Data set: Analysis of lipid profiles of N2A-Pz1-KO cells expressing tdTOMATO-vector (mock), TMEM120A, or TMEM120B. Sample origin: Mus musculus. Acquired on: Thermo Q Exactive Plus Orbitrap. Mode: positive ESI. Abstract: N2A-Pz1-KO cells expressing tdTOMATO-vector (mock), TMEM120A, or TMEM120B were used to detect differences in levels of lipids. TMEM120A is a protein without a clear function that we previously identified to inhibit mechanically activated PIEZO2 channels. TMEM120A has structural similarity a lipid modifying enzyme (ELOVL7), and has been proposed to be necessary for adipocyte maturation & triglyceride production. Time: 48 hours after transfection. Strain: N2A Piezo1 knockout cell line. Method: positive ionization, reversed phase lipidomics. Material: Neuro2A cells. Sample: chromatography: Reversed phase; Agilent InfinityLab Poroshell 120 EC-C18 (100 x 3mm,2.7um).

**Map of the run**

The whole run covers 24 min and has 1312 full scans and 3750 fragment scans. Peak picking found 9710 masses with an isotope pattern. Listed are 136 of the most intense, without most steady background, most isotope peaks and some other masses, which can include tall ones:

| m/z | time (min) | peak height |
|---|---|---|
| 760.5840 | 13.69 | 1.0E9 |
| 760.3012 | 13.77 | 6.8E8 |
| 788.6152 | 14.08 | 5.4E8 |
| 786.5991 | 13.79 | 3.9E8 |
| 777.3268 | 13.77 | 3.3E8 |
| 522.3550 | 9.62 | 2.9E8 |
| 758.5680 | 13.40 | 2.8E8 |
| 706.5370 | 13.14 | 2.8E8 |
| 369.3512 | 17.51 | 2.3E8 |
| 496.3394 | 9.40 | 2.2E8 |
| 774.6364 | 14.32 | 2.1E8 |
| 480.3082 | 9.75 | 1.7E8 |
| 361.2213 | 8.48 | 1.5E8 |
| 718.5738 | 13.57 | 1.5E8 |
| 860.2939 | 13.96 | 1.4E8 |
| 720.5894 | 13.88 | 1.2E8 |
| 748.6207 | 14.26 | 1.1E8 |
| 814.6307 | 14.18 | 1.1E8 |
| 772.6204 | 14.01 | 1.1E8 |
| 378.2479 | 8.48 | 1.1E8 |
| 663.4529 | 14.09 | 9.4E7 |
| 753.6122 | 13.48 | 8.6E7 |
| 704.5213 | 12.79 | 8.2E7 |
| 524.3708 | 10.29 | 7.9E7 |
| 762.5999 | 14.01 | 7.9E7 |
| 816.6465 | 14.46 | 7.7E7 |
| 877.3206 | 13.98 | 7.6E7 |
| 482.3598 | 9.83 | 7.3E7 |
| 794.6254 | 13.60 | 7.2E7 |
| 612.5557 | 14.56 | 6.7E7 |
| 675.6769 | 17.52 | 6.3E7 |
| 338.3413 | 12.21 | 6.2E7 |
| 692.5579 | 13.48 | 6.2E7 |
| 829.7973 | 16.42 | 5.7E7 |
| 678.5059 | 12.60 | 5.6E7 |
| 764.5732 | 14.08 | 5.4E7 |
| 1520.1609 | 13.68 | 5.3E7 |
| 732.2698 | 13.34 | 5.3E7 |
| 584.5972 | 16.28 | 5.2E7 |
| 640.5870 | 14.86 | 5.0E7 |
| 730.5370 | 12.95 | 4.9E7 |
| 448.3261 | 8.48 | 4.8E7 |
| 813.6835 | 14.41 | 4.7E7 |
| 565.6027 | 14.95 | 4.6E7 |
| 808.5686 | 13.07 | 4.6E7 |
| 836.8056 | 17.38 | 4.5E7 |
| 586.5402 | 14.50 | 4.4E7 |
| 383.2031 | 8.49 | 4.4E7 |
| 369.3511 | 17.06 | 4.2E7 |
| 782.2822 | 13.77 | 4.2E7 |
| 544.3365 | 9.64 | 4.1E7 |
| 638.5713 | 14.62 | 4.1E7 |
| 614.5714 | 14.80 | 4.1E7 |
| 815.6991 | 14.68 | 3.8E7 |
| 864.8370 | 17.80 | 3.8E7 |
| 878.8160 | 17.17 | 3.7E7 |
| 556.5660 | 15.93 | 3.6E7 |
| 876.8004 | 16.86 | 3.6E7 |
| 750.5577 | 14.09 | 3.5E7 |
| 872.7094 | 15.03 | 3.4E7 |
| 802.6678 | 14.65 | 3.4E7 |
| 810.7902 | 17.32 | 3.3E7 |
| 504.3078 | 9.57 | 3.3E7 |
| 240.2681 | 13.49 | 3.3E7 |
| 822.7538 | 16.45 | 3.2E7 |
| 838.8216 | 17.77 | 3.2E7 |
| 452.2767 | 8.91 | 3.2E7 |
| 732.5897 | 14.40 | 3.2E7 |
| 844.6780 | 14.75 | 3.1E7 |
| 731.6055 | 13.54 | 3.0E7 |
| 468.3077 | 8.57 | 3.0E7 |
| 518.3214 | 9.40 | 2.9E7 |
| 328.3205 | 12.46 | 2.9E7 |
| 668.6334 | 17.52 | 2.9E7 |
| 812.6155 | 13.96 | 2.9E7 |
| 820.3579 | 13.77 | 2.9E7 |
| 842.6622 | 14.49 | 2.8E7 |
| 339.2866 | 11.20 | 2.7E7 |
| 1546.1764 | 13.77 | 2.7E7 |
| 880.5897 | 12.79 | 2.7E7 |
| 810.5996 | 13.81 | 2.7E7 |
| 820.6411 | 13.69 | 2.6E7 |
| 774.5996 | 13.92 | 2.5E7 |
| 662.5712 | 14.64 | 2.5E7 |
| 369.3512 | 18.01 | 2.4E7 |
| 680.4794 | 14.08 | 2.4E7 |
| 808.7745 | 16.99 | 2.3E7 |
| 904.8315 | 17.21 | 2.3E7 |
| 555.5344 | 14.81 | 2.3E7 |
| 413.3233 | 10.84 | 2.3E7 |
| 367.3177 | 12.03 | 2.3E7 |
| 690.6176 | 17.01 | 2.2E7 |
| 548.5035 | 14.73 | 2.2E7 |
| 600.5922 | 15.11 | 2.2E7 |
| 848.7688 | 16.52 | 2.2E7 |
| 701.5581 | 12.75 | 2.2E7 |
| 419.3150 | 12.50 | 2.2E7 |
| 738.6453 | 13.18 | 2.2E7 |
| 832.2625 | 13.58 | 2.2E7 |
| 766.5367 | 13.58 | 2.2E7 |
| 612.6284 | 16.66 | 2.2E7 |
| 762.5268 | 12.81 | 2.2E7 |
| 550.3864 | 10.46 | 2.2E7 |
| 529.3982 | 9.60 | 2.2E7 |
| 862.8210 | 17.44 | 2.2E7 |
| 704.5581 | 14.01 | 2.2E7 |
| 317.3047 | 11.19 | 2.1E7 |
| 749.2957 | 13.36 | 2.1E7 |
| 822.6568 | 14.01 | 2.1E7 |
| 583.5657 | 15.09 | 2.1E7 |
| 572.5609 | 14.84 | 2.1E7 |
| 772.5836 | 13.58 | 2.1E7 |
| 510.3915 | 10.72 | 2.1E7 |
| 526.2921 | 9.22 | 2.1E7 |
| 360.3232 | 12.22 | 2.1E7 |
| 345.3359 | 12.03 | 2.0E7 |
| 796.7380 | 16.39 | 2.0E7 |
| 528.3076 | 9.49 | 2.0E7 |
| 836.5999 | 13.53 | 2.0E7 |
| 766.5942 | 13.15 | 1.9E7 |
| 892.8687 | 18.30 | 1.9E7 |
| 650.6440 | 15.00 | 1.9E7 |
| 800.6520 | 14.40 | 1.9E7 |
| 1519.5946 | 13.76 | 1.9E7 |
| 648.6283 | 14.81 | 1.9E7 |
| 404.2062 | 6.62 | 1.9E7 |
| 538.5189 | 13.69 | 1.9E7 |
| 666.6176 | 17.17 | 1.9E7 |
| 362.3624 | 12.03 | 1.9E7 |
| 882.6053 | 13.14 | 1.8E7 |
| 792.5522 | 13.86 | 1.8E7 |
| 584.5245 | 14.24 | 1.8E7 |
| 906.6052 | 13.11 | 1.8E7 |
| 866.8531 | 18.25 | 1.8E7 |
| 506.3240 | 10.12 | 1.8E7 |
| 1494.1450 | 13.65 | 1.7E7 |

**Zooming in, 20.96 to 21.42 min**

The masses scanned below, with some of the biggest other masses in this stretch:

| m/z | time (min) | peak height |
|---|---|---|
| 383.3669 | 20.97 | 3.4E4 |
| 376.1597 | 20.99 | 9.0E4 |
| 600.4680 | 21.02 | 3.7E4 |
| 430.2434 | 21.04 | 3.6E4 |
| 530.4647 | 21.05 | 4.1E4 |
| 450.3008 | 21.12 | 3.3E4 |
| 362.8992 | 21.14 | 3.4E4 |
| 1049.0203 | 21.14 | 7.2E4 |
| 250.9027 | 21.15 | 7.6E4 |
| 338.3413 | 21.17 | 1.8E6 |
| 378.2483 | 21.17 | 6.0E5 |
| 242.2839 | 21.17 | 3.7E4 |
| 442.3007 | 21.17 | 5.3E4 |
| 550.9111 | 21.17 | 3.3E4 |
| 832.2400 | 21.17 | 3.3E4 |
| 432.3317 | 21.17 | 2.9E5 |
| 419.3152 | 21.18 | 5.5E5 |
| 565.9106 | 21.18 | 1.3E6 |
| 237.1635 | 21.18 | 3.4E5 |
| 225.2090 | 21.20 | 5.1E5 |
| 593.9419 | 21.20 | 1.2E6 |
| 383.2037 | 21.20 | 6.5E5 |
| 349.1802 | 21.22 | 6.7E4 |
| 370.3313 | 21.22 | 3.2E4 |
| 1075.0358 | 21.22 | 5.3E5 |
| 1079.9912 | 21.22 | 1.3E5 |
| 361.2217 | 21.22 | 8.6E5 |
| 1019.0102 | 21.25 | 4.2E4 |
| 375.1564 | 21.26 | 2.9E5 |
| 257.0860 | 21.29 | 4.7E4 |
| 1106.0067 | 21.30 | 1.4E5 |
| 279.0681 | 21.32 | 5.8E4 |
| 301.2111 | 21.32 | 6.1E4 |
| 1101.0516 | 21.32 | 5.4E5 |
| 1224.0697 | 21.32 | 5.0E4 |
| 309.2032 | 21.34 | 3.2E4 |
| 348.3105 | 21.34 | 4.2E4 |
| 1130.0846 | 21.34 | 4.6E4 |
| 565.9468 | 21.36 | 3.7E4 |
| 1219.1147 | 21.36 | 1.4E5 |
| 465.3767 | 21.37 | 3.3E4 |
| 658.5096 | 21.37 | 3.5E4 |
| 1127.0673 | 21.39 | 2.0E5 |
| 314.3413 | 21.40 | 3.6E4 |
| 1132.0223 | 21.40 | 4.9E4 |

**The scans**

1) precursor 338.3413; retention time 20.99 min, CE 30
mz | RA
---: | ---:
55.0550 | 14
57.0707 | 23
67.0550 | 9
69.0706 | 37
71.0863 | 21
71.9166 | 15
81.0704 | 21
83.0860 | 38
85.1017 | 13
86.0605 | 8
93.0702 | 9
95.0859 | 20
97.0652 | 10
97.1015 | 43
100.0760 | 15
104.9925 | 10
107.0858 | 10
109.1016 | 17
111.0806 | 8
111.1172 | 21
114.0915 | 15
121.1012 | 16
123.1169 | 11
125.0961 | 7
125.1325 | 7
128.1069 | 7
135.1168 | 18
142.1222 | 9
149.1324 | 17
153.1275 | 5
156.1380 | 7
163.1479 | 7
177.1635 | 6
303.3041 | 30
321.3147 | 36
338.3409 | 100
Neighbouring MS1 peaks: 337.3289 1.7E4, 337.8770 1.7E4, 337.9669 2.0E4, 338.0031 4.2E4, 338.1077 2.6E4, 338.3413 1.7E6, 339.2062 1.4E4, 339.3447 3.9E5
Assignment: C22H44NO+; most likely C22H43NO as [M+H]+. No structure assigned.

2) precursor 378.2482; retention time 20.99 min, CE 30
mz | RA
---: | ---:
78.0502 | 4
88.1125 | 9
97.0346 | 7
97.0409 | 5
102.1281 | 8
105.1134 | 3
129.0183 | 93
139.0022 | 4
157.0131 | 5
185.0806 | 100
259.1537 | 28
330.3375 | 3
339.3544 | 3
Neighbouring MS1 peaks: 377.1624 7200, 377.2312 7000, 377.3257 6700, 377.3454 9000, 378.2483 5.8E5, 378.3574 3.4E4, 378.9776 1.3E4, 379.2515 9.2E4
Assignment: Likely Tributyl citrate, CCCCOC(=O)CC(O)(CC(=O)OCCCC)C(=O)OCCCC or a close isomer (C18H32O7, [M+NH4]+).
Candidates for C18H32O7 [M+NH4]+, with the chance of each:
- Tributyl citrate, CCCCOC(=O)CC(O)(CC(=O)OCCCC)C(=O)OCCCC, p=0.35
- tris(2-methylpropyl) 2-hydroxypropane-1,2,3-tricarboxylate, CC(C)COC(=O)CC(O)(CC(=O)OCC(C)C)C(=O)OCC(C)C, p=0.05
- dibutyl 2-(1-butylperoxyethenyl)-2-hydroxybutanedioate, C=C(OOCCCC)C(O)(CC(=O)OCCCC)C(=O)OCCCC, p=0.03
- something else, p=0.57

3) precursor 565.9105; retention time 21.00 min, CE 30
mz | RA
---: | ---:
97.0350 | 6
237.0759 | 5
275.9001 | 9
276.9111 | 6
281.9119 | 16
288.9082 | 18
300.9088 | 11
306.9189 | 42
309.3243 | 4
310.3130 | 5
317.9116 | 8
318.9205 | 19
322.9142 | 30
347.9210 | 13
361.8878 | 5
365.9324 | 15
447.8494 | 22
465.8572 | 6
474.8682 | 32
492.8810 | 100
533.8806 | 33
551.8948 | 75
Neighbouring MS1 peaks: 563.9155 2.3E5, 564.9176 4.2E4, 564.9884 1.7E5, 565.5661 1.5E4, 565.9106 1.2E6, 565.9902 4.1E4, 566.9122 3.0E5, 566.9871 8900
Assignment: Reads as inorganic or metal-containing ion.

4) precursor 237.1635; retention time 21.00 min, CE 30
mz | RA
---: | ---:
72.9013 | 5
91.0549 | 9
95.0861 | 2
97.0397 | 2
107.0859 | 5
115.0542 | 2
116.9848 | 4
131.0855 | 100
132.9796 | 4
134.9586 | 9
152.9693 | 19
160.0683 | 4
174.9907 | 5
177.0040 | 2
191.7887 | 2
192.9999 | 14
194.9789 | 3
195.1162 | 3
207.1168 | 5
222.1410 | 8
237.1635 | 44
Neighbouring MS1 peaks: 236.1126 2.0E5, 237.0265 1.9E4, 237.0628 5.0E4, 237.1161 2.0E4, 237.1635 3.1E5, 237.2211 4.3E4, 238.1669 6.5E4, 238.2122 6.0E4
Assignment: Ion formula probably C18H21+.
Candidates for C18H22O [M+H-H2O]+, with the chance of each:
- 1,1-bis(3,5-dimethylphenyl)ethanol, Cc1cc(C)cc(C(C)(O)c2cc(C)cc(C)c2)c1, p=0.21
- 1,1-bis(2,5-dimethylphenyl)ethanol, Cc1ccc(C)c(C(C)(O)c2cc(C)ccc2C)c1, p=0.04
- 1,1-bis(2,6-dimethylphenyl)ethanol, Cc1cccc(C)c1C(C)(O)c1c(C)cccc1C, p=0.04
- something else, p=0.71

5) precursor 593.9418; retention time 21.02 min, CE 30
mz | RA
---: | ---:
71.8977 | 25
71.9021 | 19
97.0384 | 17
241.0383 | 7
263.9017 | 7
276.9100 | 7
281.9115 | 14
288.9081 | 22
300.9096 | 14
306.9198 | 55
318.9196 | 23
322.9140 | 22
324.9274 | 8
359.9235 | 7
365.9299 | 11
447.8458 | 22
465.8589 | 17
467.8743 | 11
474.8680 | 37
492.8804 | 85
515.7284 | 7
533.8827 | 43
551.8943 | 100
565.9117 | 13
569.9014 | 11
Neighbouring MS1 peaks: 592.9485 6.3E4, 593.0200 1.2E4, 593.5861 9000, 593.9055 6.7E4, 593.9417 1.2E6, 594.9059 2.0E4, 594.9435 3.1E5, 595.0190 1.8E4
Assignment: Reads as inorganic or metal-containing ion.

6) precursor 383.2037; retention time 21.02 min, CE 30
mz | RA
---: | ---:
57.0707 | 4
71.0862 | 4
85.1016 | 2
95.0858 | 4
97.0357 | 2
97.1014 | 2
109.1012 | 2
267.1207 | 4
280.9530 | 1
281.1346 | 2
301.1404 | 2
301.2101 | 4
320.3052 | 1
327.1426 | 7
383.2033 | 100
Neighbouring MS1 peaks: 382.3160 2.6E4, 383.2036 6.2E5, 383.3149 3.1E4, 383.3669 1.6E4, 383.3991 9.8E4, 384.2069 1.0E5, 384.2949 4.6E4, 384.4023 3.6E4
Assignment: [M+Na]+ of C18H32O7; best candidate, uncertain: Tributyl citrate, CCCCOC(=O)CC(O)(CC(=O)OCCCC)C(=O)OCCCC.
Candidates for C18H32O7 [M+Na]+, with the chance of each:
- Tributyl citrate, CCCCOC(=O)CC(O)(CC(=O)OCCCC)C(=O)OCCCC, p=0.58
- tris(2-methylpropyl) 2-hydroxypropane-1,2,3-tricarboxylate, CC(C)COC(=O)CC(O)(CC(=O)OCC(C)C)C(=O)OCC(C)C, p=0.14
- something else, p=0.28

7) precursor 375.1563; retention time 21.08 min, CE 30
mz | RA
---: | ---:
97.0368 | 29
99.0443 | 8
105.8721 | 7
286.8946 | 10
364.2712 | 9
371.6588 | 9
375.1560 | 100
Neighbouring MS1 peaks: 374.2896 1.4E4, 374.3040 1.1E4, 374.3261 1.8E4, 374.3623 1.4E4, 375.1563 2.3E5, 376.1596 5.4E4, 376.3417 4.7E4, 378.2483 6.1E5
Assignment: Ion formula C22H24NaO4+; adduct and structure open. Another ion of the same compound would help confirm this.

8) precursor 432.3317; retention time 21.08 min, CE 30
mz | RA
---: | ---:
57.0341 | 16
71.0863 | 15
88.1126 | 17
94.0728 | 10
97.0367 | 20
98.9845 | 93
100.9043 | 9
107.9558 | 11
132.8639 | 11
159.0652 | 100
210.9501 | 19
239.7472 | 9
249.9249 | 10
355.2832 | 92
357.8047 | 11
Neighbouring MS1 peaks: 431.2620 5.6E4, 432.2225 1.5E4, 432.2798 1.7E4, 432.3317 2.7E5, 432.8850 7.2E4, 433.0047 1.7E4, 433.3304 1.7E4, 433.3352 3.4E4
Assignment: Ion formula probably C23H46NO6+. The call may need more than this one scan.

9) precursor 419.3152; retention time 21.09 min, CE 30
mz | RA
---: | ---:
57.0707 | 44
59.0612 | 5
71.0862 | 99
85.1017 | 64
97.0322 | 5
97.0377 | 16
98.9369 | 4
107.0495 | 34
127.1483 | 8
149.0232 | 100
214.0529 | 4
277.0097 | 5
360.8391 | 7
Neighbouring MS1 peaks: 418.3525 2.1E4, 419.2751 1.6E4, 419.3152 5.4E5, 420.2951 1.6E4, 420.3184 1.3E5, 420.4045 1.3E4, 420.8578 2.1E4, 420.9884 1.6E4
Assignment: Fragments with one fitting formula: 127.1483 C9H19+, 107.0495 C7H7O+, 85.1017 C6H13+.

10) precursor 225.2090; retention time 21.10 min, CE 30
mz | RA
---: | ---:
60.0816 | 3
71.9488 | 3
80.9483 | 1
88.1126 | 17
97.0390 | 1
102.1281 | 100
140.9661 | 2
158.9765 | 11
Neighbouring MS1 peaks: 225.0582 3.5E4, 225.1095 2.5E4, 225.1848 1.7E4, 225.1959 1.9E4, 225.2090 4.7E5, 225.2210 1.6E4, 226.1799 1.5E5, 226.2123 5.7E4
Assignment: Fragments with one fitting formula: 102.1281 C6H16N+, 88.1126 C5H14N+.

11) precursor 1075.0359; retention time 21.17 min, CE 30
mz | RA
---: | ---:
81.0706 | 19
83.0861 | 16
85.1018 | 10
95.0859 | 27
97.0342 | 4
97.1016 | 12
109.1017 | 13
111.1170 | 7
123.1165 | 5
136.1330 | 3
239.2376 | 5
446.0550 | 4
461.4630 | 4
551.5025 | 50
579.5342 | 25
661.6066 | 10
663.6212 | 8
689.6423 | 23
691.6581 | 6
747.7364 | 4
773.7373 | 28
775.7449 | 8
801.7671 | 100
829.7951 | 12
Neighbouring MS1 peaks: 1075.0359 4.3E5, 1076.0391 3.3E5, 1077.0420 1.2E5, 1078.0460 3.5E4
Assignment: Ion formula C69H136NO6+; adduct and structure open.

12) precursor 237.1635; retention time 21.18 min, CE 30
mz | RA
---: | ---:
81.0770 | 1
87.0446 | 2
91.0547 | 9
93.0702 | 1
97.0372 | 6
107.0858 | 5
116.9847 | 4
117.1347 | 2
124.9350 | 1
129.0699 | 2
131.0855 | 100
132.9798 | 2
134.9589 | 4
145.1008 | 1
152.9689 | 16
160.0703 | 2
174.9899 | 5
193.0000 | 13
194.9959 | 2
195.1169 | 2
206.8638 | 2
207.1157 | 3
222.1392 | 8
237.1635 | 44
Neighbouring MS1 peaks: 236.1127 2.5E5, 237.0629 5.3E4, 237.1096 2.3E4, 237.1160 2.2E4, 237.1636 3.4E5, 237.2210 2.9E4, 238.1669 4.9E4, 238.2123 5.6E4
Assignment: Ion formula probably C18H21+.
Candidates for C18H22O [M+H-H2O]+, with the chance of each:
- 1,1-bis(3,5-dimethylphenyl)ethanol, Cc1cc(C)cc(C(C)(O)c2cc(C)cc(C)c2)c1, p=0.21
- 1,1-bis(2,5-dimethylphenyl)ethanol, Cc1ccc(C)c(C(C)(O)c2cc(C)ccc2C)c1, p=0.04
- 1,1-bis(2,6-dimethylphenyl)ethanol, Cc1cccc(C)c1C(C)(O)c1c(C)cccc1C, p=0.04
- something else, p=0.71

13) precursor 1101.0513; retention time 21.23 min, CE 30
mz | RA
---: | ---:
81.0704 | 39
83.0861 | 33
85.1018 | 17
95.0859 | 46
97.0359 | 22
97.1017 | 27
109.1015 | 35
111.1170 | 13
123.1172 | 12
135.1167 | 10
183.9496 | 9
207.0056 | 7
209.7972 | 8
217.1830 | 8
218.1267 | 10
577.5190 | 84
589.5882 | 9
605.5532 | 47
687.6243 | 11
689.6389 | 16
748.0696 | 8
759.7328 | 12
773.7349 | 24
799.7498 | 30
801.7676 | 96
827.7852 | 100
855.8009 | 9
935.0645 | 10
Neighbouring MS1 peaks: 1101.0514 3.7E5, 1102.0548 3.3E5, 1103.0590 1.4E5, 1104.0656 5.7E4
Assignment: Ion formula probably C71H138NO6+.

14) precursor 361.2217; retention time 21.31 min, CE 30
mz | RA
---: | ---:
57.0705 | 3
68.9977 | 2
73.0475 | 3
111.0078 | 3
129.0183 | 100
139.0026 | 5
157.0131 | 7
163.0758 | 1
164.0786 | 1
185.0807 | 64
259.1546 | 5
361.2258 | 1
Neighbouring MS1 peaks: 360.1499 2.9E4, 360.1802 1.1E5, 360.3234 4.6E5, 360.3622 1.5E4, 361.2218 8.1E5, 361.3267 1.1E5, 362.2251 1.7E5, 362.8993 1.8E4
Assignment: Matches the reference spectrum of Tributyl citrate. Formula C18H32O7, ion [M+H]+, structure C(CC)COC(=O)CC(O)(CC(=O)OCCCC)C(=O)OCCCC.

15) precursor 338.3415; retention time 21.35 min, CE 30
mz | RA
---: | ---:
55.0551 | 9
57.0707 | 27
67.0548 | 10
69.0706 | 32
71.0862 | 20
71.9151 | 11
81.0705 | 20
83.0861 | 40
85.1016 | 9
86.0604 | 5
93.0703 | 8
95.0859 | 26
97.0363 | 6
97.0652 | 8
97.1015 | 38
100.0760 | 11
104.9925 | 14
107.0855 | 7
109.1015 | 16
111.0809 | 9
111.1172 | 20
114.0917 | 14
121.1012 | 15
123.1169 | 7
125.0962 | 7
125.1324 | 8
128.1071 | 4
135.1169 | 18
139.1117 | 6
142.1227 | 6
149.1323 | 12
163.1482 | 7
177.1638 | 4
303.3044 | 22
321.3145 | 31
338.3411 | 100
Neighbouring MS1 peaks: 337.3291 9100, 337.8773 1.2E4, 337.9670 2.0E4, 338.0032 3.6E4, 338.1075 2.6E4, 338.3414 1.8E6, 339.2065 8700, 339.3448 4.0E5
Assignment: C22H44NO+; most likely C22H43NO as [M+H]+. No structure assigned.

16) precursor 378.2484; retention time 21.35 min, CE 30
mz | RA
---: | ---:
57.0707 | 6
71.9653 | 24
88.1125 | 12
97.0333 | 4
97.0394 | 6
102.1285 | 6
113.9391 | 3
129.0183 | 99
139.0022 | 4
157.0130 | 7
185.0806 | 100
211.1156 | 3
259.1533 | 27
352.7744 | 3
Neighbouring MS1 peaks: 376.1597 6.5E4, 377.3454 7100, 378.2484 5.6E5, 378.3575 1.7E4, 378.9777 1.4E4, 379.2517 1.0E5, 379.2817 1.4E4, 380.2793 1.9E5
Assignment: Likely Tributyl citrate, CCCCOC(=O)CC(O)(CC(=O)OCCCC)C(=O)OCCCC or a close isomer (C18H32O7, [M+NH4]+). Likely class: Carboxylic acids and derivatives.
Candidates for C18H32O7 [M+NH4]+, with the chance of each:
- Tributyl citrate, CCCCOC(=O)CC(O)(CC(=O)OCCCC)C(=O)OCCCC, p=0.39
- tris(2-methylpropyl) 2-hydroxypropane-1,2,3-tricarboxylate, CC(C)COC(=O)CC(O)(CC(=O)OCC(C)C)C(=O)OCC(C)C, p=0.04
- something else, p=0.57

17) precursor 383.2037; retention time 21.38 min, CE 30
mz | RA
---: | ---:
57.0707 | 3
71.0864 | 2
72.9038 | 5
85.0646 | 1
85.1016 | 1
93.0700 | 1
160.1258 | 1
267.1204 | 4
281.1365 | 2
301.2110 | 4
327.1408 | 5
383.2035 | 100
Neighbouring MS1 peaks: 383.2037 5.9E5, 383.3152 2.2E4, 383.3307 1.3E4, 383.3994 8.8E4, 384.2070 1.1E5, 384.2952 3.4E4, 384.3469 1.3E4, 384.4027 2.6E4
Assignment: Ion formula probably C18H32NaO7+.

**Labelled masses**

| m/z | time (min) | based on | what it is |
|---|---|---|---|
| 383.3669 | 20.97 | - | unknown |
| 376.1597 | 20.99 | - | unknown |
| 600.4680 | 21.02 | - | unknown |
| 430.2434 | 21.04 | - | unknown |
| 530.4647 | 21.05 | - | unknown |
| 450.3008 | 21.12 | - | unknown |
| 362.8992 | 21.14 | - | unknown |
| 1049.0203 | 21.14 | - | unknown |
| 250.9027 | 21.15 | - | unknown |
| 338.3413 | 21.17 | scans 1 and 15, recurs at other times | probably C22H43NO [M+H]+ (perhaps background, or a peak's tail) |
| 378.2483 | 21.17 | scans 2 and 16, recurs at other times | likely Tributyl citrate or an isomer, C18H32O7 [M+NH4]+, usually a lab contaminant (perhaps background, or a peak's tail) |
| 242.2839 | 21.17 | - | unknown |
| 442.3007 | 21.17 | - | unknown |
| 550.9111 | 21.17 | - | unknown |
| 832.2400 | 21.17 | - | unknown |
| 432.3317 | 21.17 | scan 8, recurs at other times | tentatively C23H46NO6+ (perhaps background, or a peak's tail) |
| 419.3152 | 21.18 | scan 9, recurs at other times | unknown (perhaps background, or a peak's tail) |
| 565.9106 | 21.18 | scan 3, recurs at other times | probably an inorganic or metal-containing ion (perhaps background, or a peak's tail) |
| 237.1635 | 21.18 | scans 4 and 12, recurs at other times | tentatively C18H21+ (perhaps background, or a peak's tail) |
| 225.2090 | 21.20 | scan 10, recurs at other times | unknown (perhaps background, or a peak's tail) |
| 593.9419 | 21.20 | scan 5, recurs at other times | probably an inorganic or metal-containing ion (perhaps background, or a peak's tail) |
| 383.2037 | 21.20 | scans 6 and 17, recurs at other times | tentatively Tributyl citrate, C18H32O7 [M+Na]+, usually a lab contaminant (perhaps background, or a peak's tail) |
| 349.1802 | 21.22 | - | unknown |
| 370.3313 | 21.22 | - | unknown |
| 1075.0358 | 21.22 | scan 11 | probably C69H136NO6+ |
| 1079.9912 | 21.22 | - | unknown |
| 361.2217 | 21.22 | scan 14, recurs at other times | putatively Tributyl citrate, C18H32O7 [M+H]+, usually a lab contaminant (perhaps background, or a peak's tail) |
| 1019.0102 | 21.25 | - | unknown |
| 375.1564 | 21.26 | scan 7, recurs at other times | probably C22H24NaO4+ (perhaps background, or a peak's tail) |
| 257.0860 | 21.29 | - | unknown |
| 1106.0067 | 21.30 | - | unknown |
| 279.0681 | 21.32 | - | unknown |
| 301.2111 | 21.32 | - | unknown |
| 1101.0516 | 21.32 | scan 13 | tentatively C71H138NO6+ |
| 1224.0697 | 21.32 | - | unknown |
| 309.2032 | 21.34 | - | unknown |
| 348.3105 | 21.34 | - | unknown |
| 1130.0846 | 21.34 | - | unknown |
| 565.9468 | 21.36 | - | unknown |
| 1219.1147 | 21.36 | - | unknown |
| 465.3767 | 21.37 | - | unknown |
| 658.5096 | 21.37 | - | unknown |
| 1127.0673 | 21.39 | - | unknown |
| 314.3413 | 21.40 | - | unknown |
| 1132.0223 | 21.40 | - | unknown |